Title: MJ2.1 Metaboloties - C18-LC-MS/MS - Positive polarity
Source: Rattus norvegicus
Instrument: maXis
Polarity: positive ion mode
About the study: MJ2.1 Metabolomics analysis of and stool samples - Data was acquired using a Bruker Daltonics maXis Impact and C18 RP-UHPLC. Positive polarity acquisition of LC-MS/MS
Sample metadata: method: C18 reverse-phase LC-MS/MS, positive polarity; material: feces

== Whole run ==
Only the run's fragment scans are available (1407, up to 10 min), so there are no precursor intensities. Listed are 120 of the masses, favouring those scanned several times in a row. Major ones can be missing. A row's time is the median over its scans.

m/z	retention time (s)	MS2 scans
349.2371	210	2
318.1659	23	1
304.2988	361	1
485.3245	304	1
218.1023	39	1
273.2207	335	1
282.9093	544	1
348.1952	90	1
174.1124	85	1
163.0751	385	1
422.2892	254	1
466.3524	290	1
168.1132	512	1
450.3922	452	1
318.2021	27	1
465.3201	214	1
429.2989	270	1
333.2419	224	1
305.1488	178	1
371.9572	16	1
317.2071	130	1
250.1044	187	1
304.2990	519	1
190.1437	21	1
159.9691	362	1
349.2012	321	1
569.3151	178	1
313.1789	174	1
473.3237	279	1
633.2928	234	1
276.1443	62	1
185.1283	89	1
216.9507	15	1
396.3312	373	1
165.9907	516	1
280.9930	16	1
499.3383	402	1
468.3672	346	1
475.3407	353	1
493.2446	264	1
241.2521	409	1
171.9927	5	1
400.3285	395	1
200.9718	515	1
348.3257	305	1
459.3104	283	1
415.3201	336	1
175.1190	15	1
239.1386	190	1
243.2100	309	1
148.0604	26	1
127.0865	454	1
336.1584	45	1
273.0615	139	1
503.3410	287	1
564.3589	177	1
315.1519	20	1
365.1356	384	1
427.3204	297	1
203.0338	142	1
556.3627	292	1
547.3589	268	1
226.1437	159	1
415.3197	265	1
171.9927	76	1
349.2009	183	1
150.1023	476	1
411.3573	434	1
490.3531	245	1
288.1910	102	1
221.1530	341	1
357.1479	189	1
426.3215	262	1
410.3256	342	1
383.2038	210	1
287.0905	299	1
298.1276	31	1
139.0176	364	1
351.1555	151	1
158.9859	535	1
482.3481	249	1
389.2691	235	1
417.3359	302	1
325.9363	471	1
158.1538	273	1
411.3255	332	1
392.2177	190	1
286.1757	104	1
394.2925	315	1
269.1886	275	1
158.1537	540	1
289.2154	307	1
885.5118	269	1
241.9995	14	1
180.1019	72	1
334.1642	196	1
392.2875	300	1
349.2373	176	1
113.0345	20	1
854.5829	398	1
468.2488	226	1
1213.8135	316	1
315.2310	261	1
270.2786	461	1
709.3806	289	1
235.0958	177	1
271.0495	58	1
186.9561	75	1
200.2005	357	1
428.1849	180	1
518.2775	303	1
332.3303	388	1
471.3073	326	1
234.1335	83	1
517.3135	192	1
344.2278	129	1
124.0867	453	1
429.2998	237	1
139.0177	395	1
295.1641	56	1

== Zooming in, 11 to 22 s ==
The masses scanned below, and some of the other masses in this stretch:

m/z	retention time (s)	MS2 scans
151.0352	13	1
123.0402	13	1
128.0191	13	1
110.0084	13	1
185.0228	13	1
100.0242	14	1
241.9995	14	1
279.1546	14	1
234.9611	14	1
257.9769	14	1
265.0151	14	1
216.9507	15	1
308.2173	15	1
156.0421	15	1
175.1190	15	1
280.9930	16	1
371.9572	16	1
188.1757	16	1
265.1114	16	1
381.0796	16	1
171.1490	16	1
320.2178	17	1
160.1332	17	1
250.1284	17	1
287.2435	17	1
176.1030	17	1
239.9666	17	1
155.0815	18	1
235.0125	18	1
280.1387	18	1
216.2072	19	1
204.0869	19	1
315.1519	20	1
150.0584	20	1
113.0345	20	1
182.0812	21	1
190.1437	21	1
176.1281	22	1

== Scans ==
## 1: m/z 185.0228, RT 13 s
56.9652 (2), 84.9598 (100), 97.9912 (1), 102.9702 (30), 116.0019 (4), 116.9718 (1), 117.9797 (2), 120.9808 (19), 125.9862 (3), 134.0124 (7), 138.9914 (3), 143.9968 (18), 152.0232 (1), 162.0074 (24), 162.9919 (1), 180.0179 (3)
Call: Likely calcium adduct ion: CaC5H9N2O3+. Confidence 0.93.

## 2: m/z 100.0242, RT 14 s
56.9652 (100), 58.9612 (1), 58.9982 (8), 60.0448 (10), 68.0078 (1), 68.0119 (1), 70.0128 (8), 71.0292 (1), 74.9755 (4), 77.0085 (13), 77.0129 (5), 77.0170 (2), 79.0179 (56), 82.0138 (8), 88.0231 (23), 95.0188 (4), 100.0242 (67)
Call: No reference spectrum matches. No confident formula.

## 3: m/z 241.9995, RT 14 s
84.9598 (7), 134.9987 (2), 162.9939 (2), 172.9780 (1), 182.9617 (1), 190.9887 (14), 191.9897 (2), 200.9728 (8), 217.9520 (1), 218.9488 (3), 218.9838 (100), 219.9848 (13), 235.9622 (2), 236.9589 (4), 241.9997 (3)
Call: Likely inorganic or metal-containing ion. Confidence 0.80.

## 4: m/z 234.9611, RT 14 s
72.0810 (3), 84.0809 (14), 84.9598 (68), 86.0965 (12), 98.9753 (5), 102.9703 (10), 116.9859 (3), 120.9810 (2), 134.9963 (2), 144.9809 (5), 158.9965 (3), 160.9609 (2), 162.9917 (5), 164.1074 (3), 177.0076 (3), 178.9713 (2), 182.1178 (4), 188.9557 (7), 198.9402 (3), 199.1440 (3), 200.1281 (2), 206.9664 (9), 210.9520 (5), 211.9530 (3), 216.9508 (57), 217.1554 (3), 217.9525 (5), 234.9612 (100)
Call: Likely calcium adduct ion: CaC8H5NO3S+. Confidence 0.57.

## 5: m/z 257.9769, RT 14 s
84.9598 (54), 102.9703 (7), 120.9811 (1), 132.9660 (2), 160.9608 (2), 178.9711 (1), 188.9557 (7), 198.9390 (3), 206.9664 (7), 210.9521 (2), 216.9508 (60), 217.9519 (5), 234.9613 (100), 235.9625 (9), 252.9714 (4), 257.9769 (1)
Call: Likely inorganic or metal-containing ion. Confidence 0.80.

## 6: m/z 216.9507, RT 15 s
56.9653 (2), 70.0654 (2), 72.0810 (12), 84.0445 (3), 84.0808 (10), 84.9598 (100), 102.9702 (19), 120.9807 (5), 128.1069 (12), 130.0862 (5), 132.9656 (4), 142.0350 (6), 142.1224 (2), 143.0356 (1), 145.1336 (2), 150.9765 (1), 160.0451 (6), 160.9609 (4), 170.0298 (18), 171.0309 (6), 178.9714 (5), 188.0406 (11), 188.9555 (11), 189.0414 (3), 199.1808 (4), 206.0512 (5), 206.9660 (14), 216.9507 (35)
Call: Likely inorganic or metal-containing ion. A better scan would help confirm this. Confidence 0.78.

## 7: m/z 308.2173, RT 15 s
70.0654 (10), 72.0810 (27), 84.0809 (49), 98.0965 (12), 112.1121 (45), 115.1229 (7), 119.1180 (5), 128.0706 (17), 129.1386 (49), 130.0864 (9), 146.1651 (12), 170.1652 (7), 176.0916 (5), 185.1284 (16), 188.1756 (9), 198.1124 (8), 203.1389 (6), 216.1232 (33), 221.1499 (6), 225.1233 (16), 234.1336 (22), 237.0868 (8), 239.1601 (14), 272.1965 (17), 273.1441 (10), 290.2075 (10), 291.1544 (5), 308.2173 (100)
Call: Ion C13H30N3O5+, likely [M+H]+ of C13H29N3O5; structure open. A better scan would help confirm this. Confidence 0.88.
Annotated peaks:
308.2173 = precursor
290.2075 = C13H28N3O4+ (loss of H2O)
272.1965 = C13H26N3O3+ (loss of 2 H2O)
239.1601 = C9H23N2O5+ (loss of C4H7N)
234.1336 = C10H20NO5+ (loss of C3H10N2)
221.1499 = C9H21N2O4+ (loss of C4H9NO)
216.1232 = C10H18NO4+
203.1389 = C9H19N2O3+ (loss of C4H11NO2)
198.1124 = C10H16NO3+
188.1756 = C9H22N3O+ (loss of C4H8O4)
176.0916 = C7H14NO4+ (loss of C6H16N2O)
170.1652 = C9H20N3+ (loss of C4H10O5)
146.1651 = C7H20N3+ (loss of C6H10O5)
130.0864 = C6H12NO2+ (loss of C7H18N2O3)
129.1386 = C7H17N2+ (loss of C6H13NO5)
128.0706 = C6H10NO2+
119.1180 = C5H15N2O+ (loss of C8H15NO4)
115.1229 = C6H15N2+ (loss of C7H15NO5)
112.1121 = C7H14N+ (loss of C6H16N2O5)
98.0965 = C6H12N+
84.0809 = C5H10N+
72.0810 = C4H10N+
70.0654 = C4H8N+

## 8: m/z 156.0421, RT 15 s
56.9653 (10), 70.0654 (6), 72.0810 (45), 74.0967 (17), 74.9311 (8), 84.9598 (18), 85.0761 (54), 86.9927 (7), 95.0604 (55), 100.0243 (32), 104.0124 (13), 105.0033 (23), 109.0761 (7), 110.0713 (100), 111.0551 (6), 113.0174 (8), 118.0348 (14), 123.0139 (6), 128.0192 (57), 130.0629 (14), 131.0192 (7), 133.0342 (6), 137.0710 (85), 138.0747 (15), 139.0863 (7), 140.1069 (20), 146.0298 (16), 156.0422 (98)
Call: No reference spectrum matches. No confident formula. Small ions: 72.0810 C4H10N+.

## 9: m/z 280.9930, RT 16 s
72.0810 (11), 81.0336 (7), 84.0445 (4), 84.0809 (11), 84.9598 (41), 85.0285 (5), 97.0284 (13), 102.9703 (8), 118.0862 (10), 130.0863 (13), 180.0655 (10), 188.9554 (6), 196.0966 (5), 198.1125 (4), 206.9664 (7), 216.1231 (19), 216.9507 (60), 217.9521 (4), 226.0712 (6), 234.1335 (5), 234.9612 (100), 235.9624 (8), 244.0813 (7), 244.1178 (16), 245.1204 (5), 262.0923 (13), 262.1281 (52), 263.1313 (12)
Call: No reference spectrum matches. No confident formula. Small ions: 72.0810 C4H10N+.

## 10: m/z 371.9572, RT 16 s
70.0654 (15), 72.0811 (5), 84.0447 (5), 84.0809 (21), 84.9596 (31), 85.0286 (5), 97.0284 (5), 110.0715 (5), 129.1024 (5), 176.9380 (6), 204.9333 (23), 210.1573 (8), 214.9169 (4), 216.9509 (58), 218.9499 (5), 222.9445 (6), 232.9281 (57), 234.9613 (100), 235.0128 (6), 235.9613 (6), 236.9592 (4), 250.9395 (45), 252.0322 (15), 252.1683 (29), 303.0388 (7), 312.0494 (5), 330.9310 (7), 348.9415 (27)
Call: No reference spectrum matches. No confident formula. Small ions: 97.0284 C5H5O2+, 84.0809 C5H10N+, 70.0654 C4H8N+. Commonly read as 84.0809 (lysine or pipecolate immonium), though other structures fit.

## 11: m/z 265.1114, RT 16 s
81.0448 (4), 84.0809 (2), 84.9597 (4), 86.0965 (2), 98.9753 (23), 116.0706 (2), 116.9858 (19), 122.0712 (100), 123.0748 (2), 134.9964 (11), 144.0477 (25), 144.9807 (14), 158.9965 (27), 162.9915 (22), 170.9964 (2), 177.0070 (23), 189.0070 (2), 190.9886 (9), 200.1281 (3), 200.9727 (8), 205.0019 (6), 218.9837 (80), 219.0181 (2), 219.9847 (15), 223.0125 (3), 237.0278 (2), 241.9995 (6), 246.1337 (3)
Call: The ion is C12H17N4OS+. A better scan would help confirm this. Some main peaks are unassigned, so the spectrum may be mixed.

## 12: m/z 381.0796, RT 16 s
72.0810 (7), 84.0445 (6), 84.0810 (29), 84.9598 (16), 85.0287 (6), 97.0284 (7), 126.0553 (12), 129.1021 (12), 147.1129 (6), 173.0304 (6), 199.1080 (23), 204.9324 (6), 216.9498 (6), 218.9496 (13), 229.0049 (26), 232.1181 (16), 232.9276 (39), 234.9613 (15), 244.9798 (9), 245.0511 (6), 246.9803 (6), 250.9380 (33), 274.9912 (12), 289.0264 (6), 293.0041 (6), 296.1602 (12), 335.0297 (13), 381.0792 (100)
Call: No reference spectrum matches. No confident formula. Small ions: 147.1129 C6H15N2O2+, 129.1021 C6H13N2O+, 126.0553 C6H8NO2+, 97.0284 C5H5O2+, 85.0287 C4H5O2+, 84.0810 C5H10N+, 84.0445 C4H6NO+, 72.0810 C4H10N+. Commonly read as 84.0810 (lysine or pipecolate immonium), 84.0445 (glutamate or glutamine fragment), though other structures fit.

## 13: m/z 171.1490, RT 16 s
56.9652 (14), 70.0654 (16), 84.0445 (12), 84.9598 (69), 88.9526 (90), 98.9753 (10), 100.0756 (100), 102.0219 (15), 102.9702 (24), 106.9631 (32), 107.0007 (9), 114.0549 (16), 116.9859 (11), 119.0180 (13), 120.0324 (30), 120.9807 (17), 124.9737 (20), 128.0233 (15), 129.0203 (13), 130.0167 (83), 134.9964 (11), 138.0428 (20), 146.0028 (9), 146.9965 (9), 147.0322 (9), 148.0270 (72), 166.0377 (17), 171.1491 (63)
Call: Ion formula probably C9H19N2O+. A better scan would help confirm this. Some main peaks are unassigned, so the spectrum may be mixed.

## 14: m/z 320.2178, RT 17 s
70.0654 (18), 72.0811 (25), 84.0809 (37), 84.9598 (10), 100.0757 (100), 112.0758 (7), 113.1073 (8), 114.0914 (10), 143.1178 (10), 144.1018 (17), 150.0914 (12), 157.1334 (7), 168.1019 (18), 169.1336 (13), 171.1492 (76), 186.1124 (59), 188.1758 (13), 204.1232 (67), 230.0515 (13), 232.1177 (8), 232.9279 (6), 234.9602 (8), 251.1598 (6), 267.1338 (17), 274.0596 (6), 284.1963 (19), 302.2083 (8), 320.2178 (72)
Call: Ion C14H30N3O5+, likely [M+H]+ of C14H29N3O5; structure open. Confidence 0.85.
Annotated peaks:
320.2178 = precursor
302.2083 = C14H28N3O4+ (loss of H2O)
284.1963 = C14H26N3O3+ (loss of 2 H2O)
251.1598 = C10H23N2O5+ (loss of C4H7N)
232.1177 = C10H18NO5+ (loss of C4H12N2)
204.1232 = C9H18NO4+ (loss of C5H12N2O)
188.1758 = C9H22N3O+ (loss of C5H8O4)
186.1124 = C9H16NO3+ (loss of C5H14N2O2)
171.1492 = C9H19N2O+ (loss of C5H11NO4)
169.1336 = C9H17N2O+ (loss of C5H13NO4)
168.1019 = C9H14NO2+
157.1334 = C8H17N2O+ (loss of C6H13NO4)
150.0914 = C9H12NO+
144.1018 = C7H14NO2+ (loss of C7H16N2O3)
143.1178 = C7H15N2O+ (loss of C7H15NO4)
114.0914 = C6H12NO+
113.1073 = C6H13N2+
112.0758 = C6H10NO+
100.0757 = C5H10NO+
84.0809 = C5H10N+
72.0811 = C4H10N+
70.0654 = C4H8N+

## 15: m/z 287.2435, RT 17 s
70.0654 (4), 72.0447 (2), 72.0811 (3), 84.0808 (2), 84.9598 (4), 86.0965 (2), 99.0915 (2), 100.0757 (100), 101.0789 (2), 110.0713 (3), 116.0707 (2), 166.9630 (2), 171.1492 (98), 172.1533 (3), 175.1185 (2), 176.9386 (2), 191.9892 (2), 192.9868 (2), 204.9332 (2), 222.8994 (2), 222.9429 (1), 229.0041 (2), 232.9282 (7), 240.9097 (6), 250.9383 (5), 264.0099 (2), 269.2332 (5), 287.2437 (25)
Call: [M+H]+ of C14H30N4O2, probably N1,N12-Diacetylspermine, CC(=O)NCCCNCCCCNCCCNC(C)=O. Confidence 0.72.
Annotated peaks:
287.2437 = precursor
269.2332 = C14H29N4O+ (loss of H2O)
171.1492 = C9H19N2O+ (loss of C5H12N2O)
100.0757 = C5H10NO+ (loss of C9H21N3O)
Ranked candidates for C14H30N4O2 [M+H]+:
N1,N12-Diacetylspermine, CC(=O)NCCCNCCCCNCCCNC(C)=O: 72%
none of these: 28%

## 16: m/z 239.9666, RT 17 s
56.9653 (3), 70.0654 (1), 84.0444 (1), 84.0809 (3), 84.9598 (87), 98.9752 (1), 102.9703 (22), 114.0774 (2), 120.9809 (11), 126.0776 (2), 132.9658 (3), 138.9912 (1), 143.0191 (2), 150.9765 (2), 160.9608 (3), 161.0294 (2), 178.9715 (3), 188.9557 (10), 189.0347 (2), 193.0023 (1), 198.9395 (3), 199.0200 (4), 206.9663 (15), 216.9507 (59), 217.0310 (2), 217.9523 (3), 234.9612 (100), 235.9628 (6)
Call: Likely inorganic or metal-containing ion. Confidence 0.80.

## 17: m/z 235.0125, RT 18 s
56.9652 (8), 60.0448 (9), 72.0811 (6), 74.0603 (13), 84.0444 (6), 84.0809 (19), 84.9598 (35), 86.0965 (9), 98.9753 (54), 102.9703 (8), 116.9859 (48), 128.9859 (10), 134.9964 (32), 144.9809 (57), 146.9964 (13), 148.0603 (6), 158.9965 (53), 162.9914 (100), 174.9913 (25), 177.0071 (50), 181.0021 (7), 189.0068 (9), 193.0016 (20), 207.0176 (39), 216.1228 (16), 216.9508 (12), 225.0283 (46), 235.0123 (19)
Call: Likely calcium adduct ion: CaC6H11O7+. Confidence 0.51.

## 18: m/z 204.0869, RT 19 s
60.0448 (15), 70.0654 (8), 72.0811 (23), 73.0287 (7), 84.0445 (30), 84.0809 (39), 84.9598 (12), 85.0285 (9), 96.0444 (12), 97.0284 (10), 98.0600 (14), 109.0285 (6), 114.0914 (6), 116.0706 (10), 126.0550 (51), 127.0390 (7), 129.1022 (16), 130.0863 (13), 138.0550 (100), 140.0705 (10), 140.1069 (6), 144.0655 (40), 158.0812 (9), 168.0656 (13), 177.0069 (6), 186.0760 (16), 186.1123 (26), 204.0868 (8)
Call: [M+H-H2O]+ of C8H15NO6; probably N-acetylglucosamine, CC(=O)NC1C(O)OC(CO)C(O)C1O or a near isomer. Confidence 0.73.
Annotated peaks:
204.0868 = precursor
186.0760 = C8H12NO4+ (loss of H2O)
168.0656 = C8H10NO3+ (loss of 2 H2O)
158.0812 = C7H12NO3+ (loss of CH2O2)
144.0655 = C6H10NO3+ (loss of C2H4O2)
140.0705 = C7H10NO2+ (loss of CH2O2 + H2O)
138.0550 = C7H8NO2+
130.0863 = C6H12NO2+ (loss of C2H2O3)
127.0390 = C6H7O3+ (loss of C2H7NO2)
126.0550 = C6H8NO2+ (loss of C2H6O3)
116.0706 = C5H10NO2+ (loss of C3H4O3)
114.0914 = C6H12NO+ (loss of C2H2O4)
109.0285 = C6H5O2+
98.0600 = C5H8NO+ (loss of C3H6O4)
97.0284 = C5H5O2+ (loss of C3H9NO3)
96.0444 = C5H6NO+ (loss of C3H8O4)
85.0285 = C4H5O2+ (loss of C4H9NO3)
84.0809 = C5H10N+ (loss of C3H4O5)
84.0445 = C4H6NO+ (loss of C4H8O4)
73.0287 = C3H5O2+ (loss of C5H9NO3)
72.0811 = C4H10N+ (loss of C4H4O5)
70.0654 = C4H8N+ (loss of C4H6O5)
60.0448 = C2H6NO+ (loss of C6H8O4)
Ranked candidates for C8H15NO6 [M+H-H2O]+:
N-acetylglucosamine, CC(=O)NC1C(O)OC(CO)C(O)C1O: 42%
N-Acetyl-D-Mannosamine, CC(=O)NC(C=O)C(O)C(O)C(O)CO: 5%
CC(=O)NC1C(O)C(O)OC(CO)C1O: 4%
none of these: 49%

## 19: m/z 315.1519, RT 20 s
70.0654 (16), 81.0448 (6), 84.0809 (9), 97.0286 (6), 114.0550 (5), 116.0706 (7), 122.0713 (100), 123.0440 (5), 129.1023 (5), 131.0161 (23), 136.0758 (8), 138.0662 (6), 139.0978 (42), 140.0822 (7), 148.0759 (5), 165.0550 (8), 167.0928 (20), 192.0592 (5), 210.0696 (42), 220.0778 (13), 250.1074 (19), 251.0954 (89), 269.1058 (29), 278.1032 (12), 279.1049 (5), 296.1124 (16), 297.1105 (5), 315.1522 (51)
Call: The ion is C12H24N2NaO6+. Another ion of the same compound would help confirm this.

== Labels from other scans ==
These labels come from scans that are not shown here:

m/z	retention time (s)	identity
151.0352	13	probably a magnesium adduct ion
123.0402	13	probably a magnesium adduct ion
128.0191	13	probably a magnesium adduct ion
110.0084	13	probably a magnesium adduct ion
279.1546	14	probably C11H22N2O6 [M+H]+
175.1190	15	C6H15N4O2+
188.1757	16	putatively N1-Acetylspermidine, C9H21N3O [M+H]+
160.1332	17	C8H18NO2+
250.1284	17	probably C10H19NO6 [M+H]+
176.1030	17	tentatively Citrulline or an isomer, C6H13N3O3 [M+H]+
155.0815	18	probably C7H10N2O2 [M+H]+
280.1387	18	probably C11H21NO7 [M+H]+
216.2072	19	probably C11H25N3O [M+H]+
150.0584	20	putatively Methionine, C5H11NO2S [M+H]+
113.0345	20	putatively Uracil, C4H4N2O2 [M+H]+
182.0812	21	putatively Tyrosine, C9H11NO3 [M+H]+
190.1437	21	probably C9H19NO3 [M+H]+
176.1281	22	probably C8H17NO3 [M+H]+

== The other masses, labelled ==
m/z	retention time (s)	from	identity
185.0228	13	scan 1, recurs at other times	probably a calcium adduct ion (perhaps background, or a peak's tail)
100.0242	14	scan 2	no label
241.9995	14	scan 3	probably an inorganic or metal-containing ion
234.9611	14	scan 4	probably a calcium adduct ion
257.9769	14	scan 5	probably an inorganic or metal-containing ion
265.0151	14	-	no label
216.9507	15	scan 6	probably an inorganic or metal-containing ion
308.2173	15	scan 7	probably C13H29N3O5 [M+H]+
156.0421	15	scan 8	no label
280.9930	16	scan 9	no label
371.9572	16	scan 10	no label
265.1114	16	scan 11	probably C12H17N4OS+ (the spectrum may be mixed)
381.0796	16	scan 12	no label
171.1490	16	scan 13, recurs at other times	tentatively C9H19N2O+ (the spectrum may be mixed) (perhaps background, or a peak's tail)
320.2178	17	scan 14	probably C14H29N3O5 [M+H]+
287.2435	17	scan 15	likely N1,N12-Diacetylspermine, C14H30N4O2 [M+H]+
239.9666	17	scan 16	probably an inorganic or metal-containing ion
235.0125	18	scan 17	probably a calcium adduct ion
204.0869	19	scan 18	likely N-acetylglucosamine or an isomer, C8H15NO6 [M+H-H2O]+
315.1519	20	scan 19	probably C12H24N2NaO6+